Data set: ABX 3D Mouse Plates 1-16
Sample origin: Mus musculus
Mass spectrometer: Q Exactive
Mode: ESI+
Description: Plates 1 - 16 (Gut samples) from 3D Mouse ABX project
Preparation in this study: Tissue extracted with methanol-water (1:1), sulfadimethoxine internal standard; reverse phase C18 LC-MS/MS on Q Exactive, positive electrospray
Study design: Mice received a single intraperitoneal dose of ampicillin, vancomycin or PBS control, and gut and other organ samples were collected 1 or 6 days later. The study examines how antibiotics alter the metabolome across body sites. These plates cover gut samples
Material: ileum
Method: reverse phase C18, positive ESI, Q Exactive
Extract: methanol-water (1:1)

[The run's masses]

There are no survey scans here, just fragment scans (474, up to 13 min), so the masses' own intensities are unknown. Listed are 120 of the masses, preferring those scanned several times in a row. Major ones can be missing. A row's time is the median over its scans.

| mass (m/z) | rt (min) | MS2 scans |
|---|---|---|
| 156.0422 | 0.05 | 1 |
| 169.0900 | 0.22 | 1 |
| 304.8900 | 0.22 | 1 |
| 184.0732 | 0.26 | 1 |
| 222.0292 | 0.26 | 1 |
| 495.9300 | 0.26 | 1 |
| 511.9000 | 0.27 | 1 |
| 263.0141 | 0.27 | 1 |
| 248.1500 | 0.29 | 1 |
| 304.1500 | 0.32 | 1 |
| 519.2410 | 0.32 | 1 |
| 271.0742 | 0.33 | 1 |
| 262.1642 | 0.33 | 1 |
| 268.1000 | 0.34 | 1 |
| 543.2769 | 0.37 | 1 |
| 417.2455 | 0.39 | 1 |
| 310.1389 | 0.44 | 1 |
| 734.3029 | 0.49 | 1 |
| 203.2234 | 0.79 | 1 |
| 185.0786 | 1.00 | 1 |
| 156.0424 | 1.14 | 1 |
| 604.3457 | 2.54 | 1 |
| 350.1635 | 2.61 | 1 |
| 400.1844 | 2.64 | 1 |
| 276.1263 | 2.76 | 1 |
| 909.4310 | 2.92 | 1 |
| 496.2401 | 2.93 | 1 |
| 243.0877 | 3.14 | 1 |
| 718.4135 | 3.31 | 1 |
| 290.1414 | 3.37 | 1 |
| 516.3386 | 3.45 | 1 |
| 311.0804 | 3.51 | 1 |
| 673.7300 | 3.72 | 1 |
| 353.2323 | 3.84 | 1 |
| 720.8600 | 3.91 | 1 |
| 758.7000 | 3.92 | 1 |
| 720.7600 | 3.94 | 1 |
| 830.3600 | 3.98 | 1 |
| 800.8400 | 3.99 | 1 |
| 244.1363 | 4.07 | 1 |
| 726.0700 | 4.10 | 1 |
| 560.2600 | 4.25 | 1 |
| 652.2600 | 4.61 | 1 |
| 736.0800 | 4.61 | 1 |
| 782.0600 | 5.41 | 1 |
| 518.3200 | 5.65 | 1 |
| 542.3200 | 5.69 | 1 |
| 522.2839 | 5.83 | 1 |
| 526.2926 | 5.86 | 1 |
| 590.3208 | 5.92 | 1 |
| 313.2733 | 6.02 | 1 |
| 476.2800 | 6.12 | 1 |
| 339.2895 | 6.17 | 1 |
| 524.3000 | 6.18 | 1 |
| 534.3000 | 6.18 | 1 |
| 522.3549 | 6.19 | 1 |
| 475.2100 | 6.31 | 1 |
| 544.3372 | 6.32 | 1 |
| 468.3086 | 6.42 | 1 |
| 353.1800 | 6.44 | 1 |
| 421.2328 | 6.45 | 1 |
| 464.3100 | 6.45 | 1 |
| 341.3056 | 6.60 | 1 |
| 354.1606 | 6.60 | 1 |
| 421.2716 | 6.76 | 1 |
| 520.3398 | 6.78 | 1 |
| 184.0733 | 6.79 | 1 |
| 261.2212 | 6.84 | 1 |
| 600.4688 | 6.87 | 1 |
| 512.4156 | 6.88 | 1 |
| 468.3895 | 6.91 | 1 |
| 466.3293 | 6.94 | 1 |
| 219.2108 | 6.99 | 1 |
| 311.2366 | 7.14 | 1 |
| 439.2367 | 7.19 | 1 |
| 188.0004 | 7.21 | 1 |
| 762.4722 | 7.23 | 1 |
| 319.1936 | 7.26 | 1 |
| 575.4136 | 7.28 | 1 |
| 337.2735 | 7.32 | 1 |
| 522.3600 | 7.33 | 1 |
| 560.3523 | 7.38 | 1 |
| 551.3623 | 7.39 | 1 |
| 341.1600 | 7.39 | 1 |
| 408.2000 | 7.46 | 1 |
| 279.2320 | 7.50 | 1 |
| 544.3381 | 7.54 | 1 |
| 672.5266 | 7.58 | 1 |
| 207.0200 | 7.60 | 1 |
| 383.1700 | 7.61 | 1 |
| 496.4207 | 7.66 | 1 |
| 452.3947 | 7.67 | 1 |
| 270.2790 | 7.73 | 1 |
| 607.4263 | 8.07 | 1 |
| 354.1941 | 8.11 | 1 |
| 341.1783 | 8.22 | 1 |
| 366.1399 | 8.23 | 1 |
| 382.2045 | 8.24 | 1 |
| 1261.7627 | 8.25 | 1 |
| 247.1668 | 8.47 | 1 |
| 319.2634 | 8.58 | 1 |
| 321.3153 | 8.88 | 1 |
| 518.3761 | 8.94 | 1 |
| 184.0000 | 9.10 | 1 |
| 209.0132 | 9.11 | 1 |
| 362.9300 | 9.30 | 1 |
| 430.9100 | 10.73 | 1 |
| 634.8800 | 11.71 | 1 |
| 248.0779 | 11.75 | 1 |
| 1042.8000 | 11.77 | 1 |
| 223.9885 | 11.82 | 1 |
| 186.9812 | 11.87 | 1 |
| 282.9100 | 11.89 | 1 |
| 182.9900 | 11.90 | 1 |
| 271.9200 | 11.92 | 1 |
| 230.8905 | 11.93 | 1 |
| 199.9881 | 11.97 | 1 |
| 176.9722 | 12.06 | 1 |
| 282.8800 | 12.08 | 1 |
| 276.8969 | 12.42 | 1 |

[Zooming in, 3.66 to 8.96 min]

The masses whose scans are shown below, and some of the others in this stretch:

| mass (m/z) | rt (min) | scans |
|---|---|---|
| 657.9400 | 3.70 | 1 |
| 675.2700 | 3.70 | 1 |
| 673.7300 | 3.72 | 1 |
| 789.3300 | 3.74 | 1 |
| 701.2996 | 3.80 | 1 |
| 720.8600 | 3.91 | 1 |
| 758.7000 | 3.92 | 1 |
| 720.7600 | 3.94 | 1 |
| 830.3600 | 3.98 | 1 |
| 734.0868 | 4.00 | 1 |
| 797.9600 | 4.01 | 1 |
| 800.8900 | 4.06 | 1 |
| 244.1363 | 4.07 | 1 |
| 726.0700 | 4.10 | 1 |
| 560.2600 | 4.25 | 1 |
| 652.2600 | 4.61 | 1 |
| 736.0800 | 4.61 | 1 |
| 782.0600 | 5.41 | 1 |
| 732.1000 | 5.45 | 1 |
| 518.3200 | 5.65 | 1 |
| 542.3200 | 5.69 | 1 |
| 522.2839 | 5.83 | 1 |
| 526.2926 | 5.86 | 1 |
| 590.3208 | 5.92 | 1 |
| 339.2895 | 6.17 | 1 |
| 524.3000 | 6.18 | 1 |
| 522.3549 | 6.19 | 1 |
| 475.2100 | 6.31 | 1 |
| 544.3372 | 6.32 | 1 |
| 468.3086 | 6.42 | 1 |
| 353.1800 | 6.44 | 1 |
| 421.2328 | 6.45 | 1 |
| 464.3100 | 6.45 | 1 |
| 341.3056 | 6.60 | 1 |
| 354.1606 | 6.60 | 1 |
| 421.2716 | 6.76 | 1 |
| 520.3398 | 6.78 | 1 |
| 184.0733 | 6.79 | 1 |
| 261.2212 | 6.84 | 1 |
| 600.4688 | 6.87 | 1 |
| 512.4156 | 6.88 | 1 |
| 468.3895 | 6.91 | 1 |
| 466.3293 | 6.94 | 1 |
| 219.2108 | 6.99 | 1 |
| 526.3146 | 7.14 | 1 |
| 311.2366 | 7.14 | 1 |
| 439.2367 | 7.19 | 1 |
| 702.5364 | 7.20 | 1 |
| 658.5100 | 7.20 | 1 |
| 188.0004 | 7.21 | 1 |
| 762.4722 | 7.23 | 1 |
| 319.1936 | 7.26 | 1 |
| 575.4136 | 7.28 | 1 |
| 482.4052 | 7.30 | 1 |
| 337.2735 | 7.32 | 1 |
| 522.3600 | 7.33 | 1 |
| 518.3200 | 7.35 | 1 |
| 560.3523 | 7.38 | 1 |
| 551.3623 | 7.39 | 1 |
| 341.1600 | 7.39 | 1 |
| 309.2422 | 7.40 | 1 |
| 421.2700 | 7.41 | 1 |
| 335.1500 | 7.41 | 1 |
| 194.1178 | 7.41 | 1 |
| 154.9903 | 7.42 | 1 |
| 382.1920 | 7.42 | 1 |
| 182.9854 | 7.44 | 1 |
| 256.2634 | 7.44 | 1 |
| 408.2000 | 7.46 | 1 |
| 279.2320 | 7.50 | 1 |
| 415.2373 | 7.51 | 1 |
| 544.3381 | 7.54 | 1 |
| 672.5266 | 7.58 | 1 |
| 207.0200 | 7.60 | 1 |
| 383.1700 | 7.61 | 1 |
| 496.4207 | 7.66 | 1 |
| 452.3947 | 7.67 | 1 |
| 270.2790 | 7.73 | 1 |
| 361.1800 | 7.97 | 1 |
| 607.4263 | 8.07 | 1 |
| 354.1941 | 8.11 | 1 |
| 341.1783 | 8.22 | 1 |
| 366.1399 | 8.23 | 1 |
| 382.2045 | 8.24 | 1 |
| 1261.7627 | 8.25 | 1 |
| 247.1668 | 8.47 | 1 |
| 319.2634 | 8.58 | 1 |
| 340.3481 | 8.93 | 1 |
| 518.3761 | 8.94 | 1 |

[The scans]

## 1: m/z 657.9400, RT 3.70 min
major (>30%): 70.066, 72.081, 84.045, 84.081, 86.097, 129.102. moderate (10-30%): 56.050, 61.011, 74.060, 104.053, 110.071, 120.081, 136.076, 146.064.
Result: Fragments with one fitting formula: 136.076 C8H10NO+, 129.102 C6H13N2O+, 120.081 C8H10N+, 110.071 C5H8N3+, 86.097 C5H12N+, 84.081 C5H10N+, 84.045 C4H6NO+, 74.060 C3H8NO+, 72.081 C4H10N+, 70.066 C4H8N+, 56.050 C3H6N+. Commonly read as 136.076 (tyrosine immonium), 120.081 (phenylalanine immonium), 86.097 (leucine or isoleucine immonium), though other structures fit. No formula scored well. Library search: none.

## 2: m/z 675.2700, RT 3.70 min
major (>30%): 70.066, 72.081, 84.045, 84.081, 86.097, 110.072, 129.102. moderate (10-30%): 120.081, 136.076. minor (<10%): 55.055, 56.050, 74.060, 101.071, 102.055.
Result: Fragments with one fitting formula: 136.076 C8H10NO+, 129.102 C6H13N2O+, 120.081 C8H10N+, 110.072 C5H8N3+, 102.055 C4H8NO2+, 101.071 C4H9N2O+, 86.097 C5H12N+, 84.081 C5H10N+, 84.045 C4H6NO+, 74.060 C3H8NO+, 72.081 C4H10N+, 70.066 C4H8N+, 56.050 C3H6N+, 55.055 C4H7+. Commonly read as 136.076 (tyrosine immonium), 120.081 (phenylalanine immonium), 110.072 (histidine immonium), though other structures fit. Tentative formulas, best first: C40H39N2O8+ 0.12. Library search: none.

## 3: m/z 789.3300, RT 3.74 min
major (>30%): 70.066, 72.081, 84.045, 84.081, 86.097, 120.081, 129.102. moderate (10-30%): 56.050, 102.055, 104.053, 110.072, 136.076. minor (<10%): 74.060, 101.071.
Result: Fragments with one fitting formula: 136.076 C8H10NO+, 129.102 C6H13N2O+, 120.081 C8H10N+, 110.072 C5H8N3+, 102.055 C4H8NO2+, 101.071 C4H9N2O+, 86.097 C5H12N+, 84.081 C5H10N+, 84.045 C4H6NO+, 74.060 C3H8NO+, 72.081 C4H10N+, 70.066 C4H8N+, 56.050 C3H6N+. Commonly read as 136.076 (tyrosine immonium), 120.081 (phenylalanine immonium), 110.072 (histidine immonium), though other structures fit. No formula scored well. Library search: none.

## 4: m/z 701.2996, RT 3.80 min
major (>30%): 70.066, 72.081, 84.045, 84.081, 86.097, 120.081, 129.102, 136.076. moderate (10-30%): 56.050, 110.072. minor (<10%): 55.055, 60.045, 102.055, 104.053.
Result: Fragments with one fitting formula: 136.076 C8H10NO+, 129.102 C6H13N2O+, 120.081 C8H10N+, 110.072 C5H8N3+, 102.055 C4H8NO2+, 86.097 C5H12N+, 84.081 C5H10N+, 84.045 C4H6NO+, 72.081 C4H10N+, 70.066 C4H8N+, 60.045 C2H6NO+, 56.050 C3H6N+, 55.055 C4H7+. Commonly read as 136.076 (tyrosine immonium), 120.081 (phenylalanine immonium), 110.072 (histidine immonium), though other structures fit. No formula scored well. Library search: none.

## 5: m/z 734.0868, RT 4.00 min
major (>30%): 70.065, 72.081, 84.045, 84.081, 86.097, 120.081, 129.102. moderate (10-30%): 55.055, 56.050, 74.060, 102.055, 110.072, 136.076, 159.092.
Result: Fragments with one fitting formula: 159.092 C10H11N2+, 136.076 C8H10NO+, 129.102 C6H13N2O+, 120.081 C8H10N+, 110.072 C5H8N3+, 102.055 C4H8NO2+, 86.097 C5H12N+, 84.081 C5H10N+, 84.045 C4H6NO+, 74.060 C3H8NO+, 72.081 C4H10N+, 70.065 C4H8N+, 56.050 C3H6N+, 55.055 C4H7+. Commonly read as 136.076 (tyrosine immonium), 120.081 (phenylalanine immonium), 110.072 (histidine immonium), though other structures fit. No formula scored well. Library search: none.

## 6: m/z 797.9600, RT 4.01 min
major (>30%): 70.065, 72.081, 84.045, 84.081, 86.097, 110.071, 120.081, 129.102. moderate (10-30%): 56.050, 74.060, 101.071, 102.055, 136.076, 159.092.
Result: Fragments with one fitting formula: 159.092 C10H11N2+, 136.076 C8H10NO+, 129.102 C6H13N2O+, 120.081 C8H10N+, 110.071 C5H8N3+, 102.055 C4H8NO2+, 101.071 C4H9N2O+, 86.097 C5H12N+, 84.081 C5H10N+, 84.045 C4H6NO+, 74.060 C3H8NO+, 72.081 C4H10N+, 70.065 C4H8N+, 56.050 C3H6N+. Commonly read as 136.076 (tyrosine immonium), 120.081 (phenylalanine immonium), 110.071 (histidine immonium), though other structures fit. No formula scored well. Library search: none.

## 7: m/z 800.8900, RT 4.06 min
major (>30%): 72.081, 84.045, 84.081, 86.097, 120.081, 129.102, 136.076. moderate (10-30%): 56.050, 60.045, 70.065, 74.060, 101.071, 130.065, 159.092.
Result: Fragments with one fitting formula: 159.092 C10H11N2+, 136.076 C8H10NO+, 130.065 C9H8N+, 129.102 C6H13N2O+, 120.081 C8H10N+, 101.071 C4H9N2O+, 86.097 C5H12N+, 84.081 C5H10N+, 84.045 C4H6NO+, 74.060 C3H8NO+, 72.081 C4H10N+, 70.065 C4H8N+, 60.045 C2H6NO+, 56.050 C3H6N+. Commonly read as 159.092 (tryptophan immonium), 136.076 (tyrosine immonium), 130.065 (indole methylene), though other structures fit. No formula scored well. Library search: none.

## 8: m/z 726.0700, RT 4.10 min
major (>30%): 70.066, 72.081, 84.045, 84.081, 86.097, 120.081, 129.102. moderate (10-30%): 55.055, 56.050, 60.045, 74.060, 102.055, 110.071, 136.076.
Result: Fragments with one fitting formula: 136.076 C8H10NO+, 129.102 C6H13N2O+, 120.081 C8H10N+, 110.071 C5H8N3+, 102.055 C4H8NO2+, 86.097 C5H12N+, 84.081 C5H10N+, 84.045 C4H6NO+, 74.060 C3H8NO+, 72.081 C4H10N+, 70.066 C4H8N+, 60.045 C2H6NO+, 56.050 C3H6N+, 55.055 C4H7+. Commonly read as 136.076 (tyrosine immonium), 120.081 (phenylalanine immonium), 110.071 (histidine immonium), though other structures fit. No formula scored well. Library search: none.

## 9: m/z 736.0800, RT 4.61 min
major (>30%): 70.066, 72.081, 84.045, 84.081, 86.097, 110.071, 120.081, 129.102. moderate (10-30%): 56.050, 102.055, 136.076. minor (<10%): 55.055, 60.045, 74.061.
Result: Fragments with one fitting formula: 136.076 C8H10NO+, 129.102 C6H13N2O+, 120.081 C8H10N+, 110.071 C5H8N3+, 102.055 C4H8NO2+, 86.097 C5H12N+, 84.081 C5H10N+, 84.045 C4H6NO+, 74.061 C3H8NO+, 72.081 C4H10N+, 70.066 C4H8N+, 60.045 C2H6NO+, 56.050 C3H6N+, 55.055 C4H7+. Commonly read as 136.076 (tyrosine immonium), 120.081 (phenylalanine immonium), 110.071 (histidine immonium), though other structures fit. No formula scored well. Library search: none.

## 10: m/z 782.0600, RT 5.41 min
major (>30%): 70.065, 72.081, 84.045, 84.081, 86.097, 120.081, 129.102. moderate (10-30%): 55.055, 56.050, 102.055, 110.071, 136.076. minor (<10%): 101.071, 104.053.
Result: Fragments with one fitting formula: 136.076 C8H10NO+, 129.102 C6H13N2O+, 120.081 C8H10N+, 110.071 C5H8N3+, 102.055 C4H8NO2+, 101.071 C4H9N2O+, 86.097 C5H12N+, 84.081 C5H10N+, 84.045 C4H6NO+, 72.081 C4H10N+, 70.065 C4H8N+, 56.050 C3H6N+, 55.055 C4H7+. Commonly read as 136.076 (tyrosine immonium), 120.081 (phenylalanine immonium), 110.071 (histidine immonium), though other structures fit. No formula scored well. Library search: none.

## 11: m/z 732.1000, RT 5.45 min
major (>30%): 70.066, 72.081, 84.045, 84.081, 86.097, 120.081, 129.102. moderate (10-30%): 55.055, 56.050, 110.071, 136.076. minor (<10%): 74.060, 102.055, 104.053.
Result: Fragments with one fitting formula: 136.076 C8H10NO+, 120.081 C8H10N+, 110.071 C5H8N3+, 102.055 C4H8NO2+, 86.097 C5H12N+, 84.081 C5H10N+, 84.045 C4H6NO+, 74.060 C3H8NO+, 72.081 C4H10N+, 70.066 C4H8N+, 56.050 C3H6N+, 55.055 C4H7+. Commonly read as 136.076 (tyrosine immonium), 120.081 (phenylalanine immonium), 110.071 (histidine immonium), though other structures fit. No formula scored well. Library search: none.

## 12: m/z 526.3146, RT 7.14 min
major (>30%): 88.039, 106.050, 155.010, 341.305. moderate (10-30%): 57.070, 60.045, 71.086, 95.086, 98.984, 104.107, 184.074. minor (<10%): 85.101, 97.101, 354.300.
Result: Tentatively the lipid LPS 18:0 (C24H48NO9P, [M+H]+).
Peaks: 57.070 = C4H9+; 60.045 = C2H6NO+; 71.086 = C5H11+; 85.101 = C6H13+; 88.039 = C3H6NO2+; 95.086 = C7H11+; 97.101 = C7H13+; 98.984 = H4O4P+; 104.107 = C5H14NO+; 106.050 = C3H8NO3+; 155.010 = C3H8O5P+; 184.074 = C5H15NO4P+; 341.305 = C21H41O3+ (C3H8NO6P lost); 354.300 = C21H40NO3+ (C3H9O6P lost)

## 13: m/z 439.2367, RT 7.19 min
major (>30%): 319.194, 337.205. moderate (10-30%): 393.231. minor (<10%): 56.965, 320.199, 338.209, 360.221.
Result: Precursor loses CH2O2 to 393.231. Tentative formulas, best first: C21H35N4O4S+ 0.13. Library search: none.

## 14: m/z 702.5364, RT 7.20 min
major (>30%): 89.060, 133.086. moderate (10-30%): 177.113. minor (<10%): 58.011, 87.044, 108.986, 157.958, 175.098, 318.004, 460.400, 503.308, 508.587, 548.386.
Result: Tentative composition C35H76NO12+.
Possible structures for C35H72O12 [M+NH4]+ (probability): CCCCCCCCCCCCCOCCOCCOCCOCCOCCOCCOCCOCCOCCOCCOCCO 0.41; not listed 0.59
Peaks: 87.044 = C4H7O2+; 89.060 = C4H9O2+; 133.086 = C6H13O3+; 177.113 = C8H17O4+; 503.308 = C22H47O12+ (C13H29N lost)

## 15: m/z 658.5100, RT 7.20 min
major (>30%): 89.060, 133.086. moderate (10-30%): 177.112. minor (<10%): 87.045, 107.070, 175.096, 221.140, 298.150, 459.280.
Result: Ion C33H72NO11+, likely [M+NH4]+ of C33H68O11; structure open. Likely class: Organooxygen compounds.
Possible structures for C33H68O11 [M+NH4]+ (probability): C13-Alcohol-10-ethoxylate, CCCCCCCCCCCCCOCCOCCOCCOCCOCCOCCOCCOCCOCCOCCO 0.23; CCCCCCCCCCCC(C)OCCOCCOCCOCCOCCOCCOCCOCCOCCOCCO 0.20; CC(C)CCCCCCCCCCOCCOCCOCCOCCOCCOCCOCCOCCOCCOCCO 0.05; not listed 0.52
Peaks: 89.060 = C4H9O2+; 133.086 = C6H13O3+; 177.112 = C8H17O4+; 459.280 = C20H43O11+ (C13H29N lost)

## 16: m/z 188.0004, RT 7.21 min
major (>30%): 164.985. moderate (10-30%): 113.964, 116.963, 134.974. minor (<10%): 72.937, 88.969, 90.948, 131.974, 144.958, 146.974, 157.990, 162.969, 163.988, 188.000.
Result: Reads as inorganic or metal-containing ion.

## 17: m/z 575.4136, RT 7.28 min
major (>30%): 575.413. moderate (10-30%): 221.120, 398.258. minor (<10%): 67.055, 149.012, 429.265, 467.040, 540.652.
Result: Composition C29H60NaO9+; not identified further. This ion alone may not settle the call.

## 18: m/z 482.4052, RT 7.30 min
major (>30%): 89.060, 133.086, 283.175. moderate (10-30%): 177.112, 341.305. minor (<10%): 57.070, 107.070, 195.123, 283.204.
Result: Ion C25H56NO7+, likely [M+NH4]+ of C25H52O7; structure open.
Possible structures for C25H52O7 [M+NH4]+ (probability): CCCCCCCCCCCCCOCCOCCOCCOCCOCCOCCO 0.27; CCCCCCCCCCCC(C)OCCOCCOCCOCCOCCOCCO (in silico) 0.08; not listed 0.65
Peaks: 195.123 = C8H19O5+; 283.175 = C12H27O7+ (C13H29N lost)

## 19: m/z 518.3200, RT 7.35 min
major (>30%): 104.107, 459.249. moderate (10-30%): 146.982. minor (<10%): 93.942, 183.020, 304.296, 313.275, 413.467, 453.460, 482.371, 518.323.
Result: Probably LPC 16:0, C24H50NO7P, as [M+Na]+.
Peaks: 104.107 = C5H14NO+; 146.982 = C2H5NaO4P+; 313.275 = C19H37O3+; 459.249 = C21H41NaO7P+ (C3H9N lost); 518.323 = C24H50NNaO7P+ precursor

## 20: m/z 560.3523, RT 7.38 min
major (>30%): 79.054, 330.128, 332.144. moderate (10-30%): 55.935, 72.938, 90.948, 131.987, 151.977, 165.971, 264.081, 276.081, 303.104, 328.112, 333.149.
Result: Fragments with one fitting formula: 79.054 C6H7+. No formula scored well. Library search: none.

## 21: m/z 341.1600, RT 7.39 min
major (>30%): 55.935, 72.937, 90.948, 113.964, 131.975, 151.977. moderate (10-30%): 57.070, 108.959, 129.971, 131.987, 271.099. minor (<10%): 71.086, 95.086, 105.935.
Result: Fragments with one fitting formula: 95.086 C7H11+, 71.086 C5H11+, 57.070 C4H9+. No formula scored well. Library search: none.

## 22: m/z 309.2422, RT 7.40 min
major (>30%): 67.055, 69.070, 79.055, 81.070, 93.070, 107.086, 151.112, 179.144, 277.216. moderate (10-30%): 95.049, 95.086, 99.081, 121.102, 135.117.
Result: Tentatively the lipid FA 18:3;O methyl ester (C19H32O3, [M+H]+).
Peaks: 67.055 = C5H7+; 69.070 = C5H9+; 79.055 = C6H7+; 81.070 = C6H9+; 93.070 = C7H9+; 95.049 = C6H7O+; 95.086 = C7H11+; 99.081 = C6H11O+; 107.086 = C8H11+; 121.102 = C9H13+ (C10H20O3 lost); 135.117 = C10H15+ (C9H18O3 lost); 151.112 = C10H15O+ (C9H18O2 lost); 179.144 = C12H19O+ (C7H14O2 lost); 277.216 = C18H29O2+ (CH4O lost)

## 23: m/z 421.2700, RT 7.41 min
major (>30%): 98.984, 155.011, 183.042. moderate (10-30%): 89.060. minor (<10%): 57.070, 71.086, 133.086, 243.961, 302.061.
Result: Tentative composition C21H42O6P+. A better scan would help confirm this.
Possible structures for C21H41O6P [M+H]+ (probability): CPA(18:0/0:0), CCCCCCCCCCCCCCCCCC(=O)OCC1COP(=O)(O)O1 0.22; not listed 0.78
Peaks: 57.070 = C4H9+; 71.086 = C5H11+; 98.984 = H4O4P+; 155.011 = C3H8O5P+; 183.042 = C5H12O5P+

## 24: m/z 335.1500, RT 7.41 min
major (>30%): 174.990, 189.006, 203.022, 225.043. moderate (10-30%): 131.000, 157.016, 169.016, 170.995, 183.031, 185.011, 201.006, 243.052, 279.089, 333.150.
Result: Likely nickel adduct ion: NiC16H27N3O+.

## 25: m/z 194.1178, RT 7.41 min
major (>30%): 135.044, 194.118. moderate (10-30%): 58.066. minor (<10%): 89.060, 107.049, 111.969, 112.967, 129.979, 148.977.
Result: [M]+ of C11H16NO2; best candidate, uncertain: (4-carboxyphenyl)methyl-trimethylazanium, C[N+](C)(C)Cc1ccc(C(=O)O)cc1.
Possible structures for C11H16NO2 [M]+ (probability): (4-carboxyphenyl)methyl-trimethylazanium, C[N+](C)(C)Cc1ccc(C(=O)O)cc1 0.57; (3-carboxyphenyl)methyl-trimethylazanium, C[N+](C)(C)Cc1cccc(C(=O)O)c1 0.06; not listed 0.37
Peaks: 58.066 = C3H8N+ (C8H8O2 lost); 135.044 = C8H7O2+ (C3H9N lost); 194.118 = C11H16NO2+ precursor

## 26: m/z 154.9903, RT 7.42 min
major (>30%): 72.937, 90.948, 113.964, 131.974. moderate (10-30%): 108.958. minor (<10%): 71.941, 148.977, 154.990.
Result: Reads as inorganic or metal-containing ion.

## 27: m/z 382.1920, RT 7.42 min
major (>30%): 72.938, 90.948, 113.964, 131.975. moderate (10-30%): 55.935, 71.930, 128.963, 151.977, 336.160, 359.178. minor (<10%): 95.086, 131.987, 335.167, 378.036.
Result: Likely iron adduct ion: FeC18H34N2O3+.

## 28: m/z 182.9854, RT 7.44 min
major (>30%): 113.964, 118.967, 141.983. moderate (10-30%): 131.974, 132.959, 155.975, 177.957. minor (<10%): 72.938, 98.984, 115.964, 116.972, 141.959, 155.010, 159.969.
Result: Reads as inorganic or metal-containing ion.

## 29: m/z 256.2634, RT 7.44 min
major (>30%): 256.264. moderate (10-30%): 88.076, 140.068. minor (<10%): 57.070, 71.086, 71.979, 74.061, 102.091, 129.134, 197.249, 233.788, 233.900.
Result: Ion C16H34NO+, likely [M+H]+ of C16H33NO; structure open.

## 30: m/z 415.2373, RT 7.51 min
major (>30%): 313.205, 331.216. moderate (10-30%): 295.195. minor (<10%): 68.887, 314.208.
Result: Tentative formulas, best first: C19H35N4O4S+ 0.17. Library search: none.

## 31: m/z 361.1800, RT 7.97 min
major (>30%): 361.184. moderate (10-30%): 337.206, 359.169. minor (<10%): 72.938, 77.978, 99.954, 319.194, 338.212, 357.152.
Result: Likely iron adduct ion: FeC18H31N3O+. A better scan would help confirm this.

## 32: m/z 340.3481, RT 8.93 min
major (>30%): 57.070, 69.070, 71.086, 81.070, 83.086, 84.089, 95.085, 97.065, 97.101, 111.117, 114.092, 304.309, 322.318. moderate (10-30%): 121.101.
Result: Fragments with one fitting formula: 121.101 C9H13+, 114.092 C6H12NO+, 111.117 C8H15+, 97.101 C7H13+, 97.065 C6H9O+, 95.085 C7H11+, 83.086 C6H11+, 81.070 C6H9+, 71.086 C5H11+, 69.070 C5H9+, 57.070 C4H9+. No formula scored well. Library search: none.

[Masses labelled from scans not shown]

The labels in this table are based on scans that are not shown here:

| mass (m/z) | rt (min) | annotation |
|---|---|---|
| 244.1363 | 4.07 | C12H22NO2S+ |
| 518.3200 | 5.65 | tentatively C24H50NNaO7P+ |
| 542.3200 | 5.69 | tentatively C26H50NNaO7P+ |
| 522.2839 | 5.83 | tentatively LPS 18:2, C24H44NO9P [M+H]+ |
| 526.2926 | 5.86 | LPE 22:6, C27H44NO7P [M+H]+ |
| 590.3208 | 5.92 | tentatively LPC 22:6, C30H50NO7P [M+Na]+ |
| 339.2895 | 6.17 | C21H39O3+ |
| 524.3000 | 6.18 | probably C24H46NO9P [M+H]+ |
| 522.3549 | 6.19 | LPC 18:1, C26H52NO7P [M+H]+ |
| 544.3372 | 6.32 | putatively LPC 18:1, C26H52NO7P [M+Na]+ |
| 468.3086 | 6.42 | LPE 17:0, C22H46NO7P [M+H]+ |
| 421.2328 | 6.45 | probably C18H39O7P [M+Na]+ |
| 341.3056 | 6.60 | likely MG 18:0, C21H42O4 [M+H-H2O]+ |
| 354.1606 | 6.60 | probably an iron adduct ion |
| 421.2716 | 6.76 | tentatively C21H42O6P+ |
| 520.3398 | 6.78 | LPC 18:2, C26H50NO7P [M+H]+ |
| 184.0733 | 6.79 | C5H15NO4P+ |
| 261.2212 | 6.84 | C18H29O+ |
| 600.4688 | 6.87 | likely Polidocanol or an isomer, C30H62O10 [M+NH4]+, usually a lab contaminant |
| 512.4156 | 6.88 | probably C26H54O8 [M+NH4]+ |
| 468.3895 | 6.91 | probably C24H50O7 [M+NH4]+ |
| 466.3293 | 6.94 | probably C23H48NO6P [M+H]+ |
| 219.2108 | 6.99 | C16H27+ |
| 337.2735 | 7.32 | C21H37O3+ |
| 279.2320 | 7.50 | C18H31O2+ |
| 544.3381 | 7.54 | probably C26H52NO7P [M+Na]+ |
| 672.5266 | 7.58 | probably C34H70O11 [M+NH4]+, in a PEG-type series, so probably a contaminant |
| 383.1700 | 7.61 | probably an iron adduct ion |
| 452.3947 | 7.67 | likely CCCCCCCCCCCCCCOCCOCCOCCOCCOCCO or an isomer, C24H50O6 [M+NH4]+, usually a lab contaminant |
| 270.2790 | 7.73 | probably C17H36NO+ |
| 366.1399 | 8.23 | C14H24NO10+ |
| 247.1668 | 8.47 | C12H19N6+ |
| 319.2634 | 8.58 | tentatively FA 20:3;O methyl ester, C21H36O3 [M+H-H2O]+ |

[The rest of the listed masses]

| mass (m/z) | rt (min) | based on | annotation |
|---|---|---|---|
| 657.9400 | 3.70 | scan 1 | unlabelled |
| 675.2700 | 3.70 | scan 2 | unlabelled |
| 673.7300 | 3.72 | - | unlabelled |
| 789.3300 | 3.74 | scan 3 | unlabelled |
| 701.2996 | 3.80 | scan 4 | unlabelled |
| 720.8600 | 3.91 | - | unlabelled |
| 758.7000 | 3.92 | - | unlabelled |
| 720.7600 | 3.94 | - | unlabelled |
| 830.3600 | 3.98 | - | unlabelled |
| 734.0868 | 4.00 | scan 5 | unlabelled |
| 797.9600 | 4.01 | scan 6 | unlabelled |
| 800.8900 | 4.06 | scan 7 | unlabelled |
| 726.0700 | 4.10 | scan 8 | unlabelled |
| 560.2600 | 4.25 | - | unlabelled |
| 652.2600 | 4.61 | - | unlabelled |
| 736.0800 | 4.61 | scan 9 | unlabelled |
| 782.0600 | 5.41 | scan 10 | unlabelled |
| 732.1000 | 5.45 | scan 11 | unlabelled |
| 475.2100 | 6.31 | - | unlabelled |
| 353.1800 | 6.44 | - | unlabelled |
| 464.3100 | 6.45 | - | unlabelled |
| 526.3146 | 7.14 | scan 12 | tentatively LPS 18:0, C24H48NO9P [M+H]+ |
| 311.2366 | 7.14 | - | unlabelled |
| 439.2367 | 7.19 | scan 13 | unlabelled |
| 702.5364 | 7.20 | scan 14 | tentatively C35H76NO12+ |
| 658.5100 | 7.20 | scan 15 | probably C33H68O11 [M+NH4]+ |
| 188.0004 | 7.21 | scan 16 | probably an inorganic or metal-containing ion |
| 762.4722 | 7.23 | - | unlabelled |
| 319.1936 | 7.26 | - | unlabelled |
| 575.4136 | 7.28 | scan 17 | probably C29H60NaO9+ |
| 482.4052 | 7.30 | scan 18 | probably C25H52O7 [M+NH4]+ |
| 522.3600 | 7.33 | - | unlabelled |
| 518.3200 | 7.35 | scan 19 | likely LPC 16:0, C24H50NO7P [M+Na]+ |
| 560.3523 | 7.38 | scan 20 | unlabelled |
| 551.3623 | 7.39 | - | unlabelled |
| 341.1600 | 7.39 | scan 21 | unlabelled |
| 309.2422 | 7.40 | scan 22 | tentatively FA 18:3;O methyl ester, C19H32O3 [M+H]+ |
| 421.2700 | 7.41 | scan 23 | tentatively C21H42O6P+ |
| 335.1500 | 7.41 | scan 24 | probably a nickel adduct ion |
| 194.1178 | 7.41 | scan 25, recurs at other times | tentatively (4-carboxyphenyl)methyl-trimethylazanium, C11H16NO2 [M]+, usually a lab contaminant (perhaps background, or a peak's tail) |
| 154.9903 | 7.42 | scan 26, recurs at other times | probably an inorganic or metal-containing ion (perhaps background, or a peak's tail) |
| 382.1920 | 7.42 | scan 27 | probably an iron adduct ion |
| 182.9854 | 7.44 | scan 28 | probably an inorganic or metal-containing ion |
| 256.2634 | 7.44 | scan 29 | probably C16H33NO [M+H]+ |
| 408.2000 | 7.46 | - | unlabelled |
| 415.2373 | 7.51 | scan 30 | unlabelled |
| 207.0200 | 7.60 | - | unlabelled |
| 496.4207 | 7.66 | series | probably a PEG-type polymer or detergent, in a series 44.026 Da apart in neutral mass |
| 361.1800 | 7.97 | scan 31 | probably an iron adduct ion |
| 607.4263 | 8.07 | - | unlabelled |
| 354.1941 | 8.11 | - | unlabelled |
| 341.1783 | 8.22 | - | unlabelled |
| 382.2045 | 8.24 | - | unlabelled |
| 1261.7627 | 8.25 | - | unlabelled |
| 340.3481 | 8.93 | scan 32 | unlabelled |
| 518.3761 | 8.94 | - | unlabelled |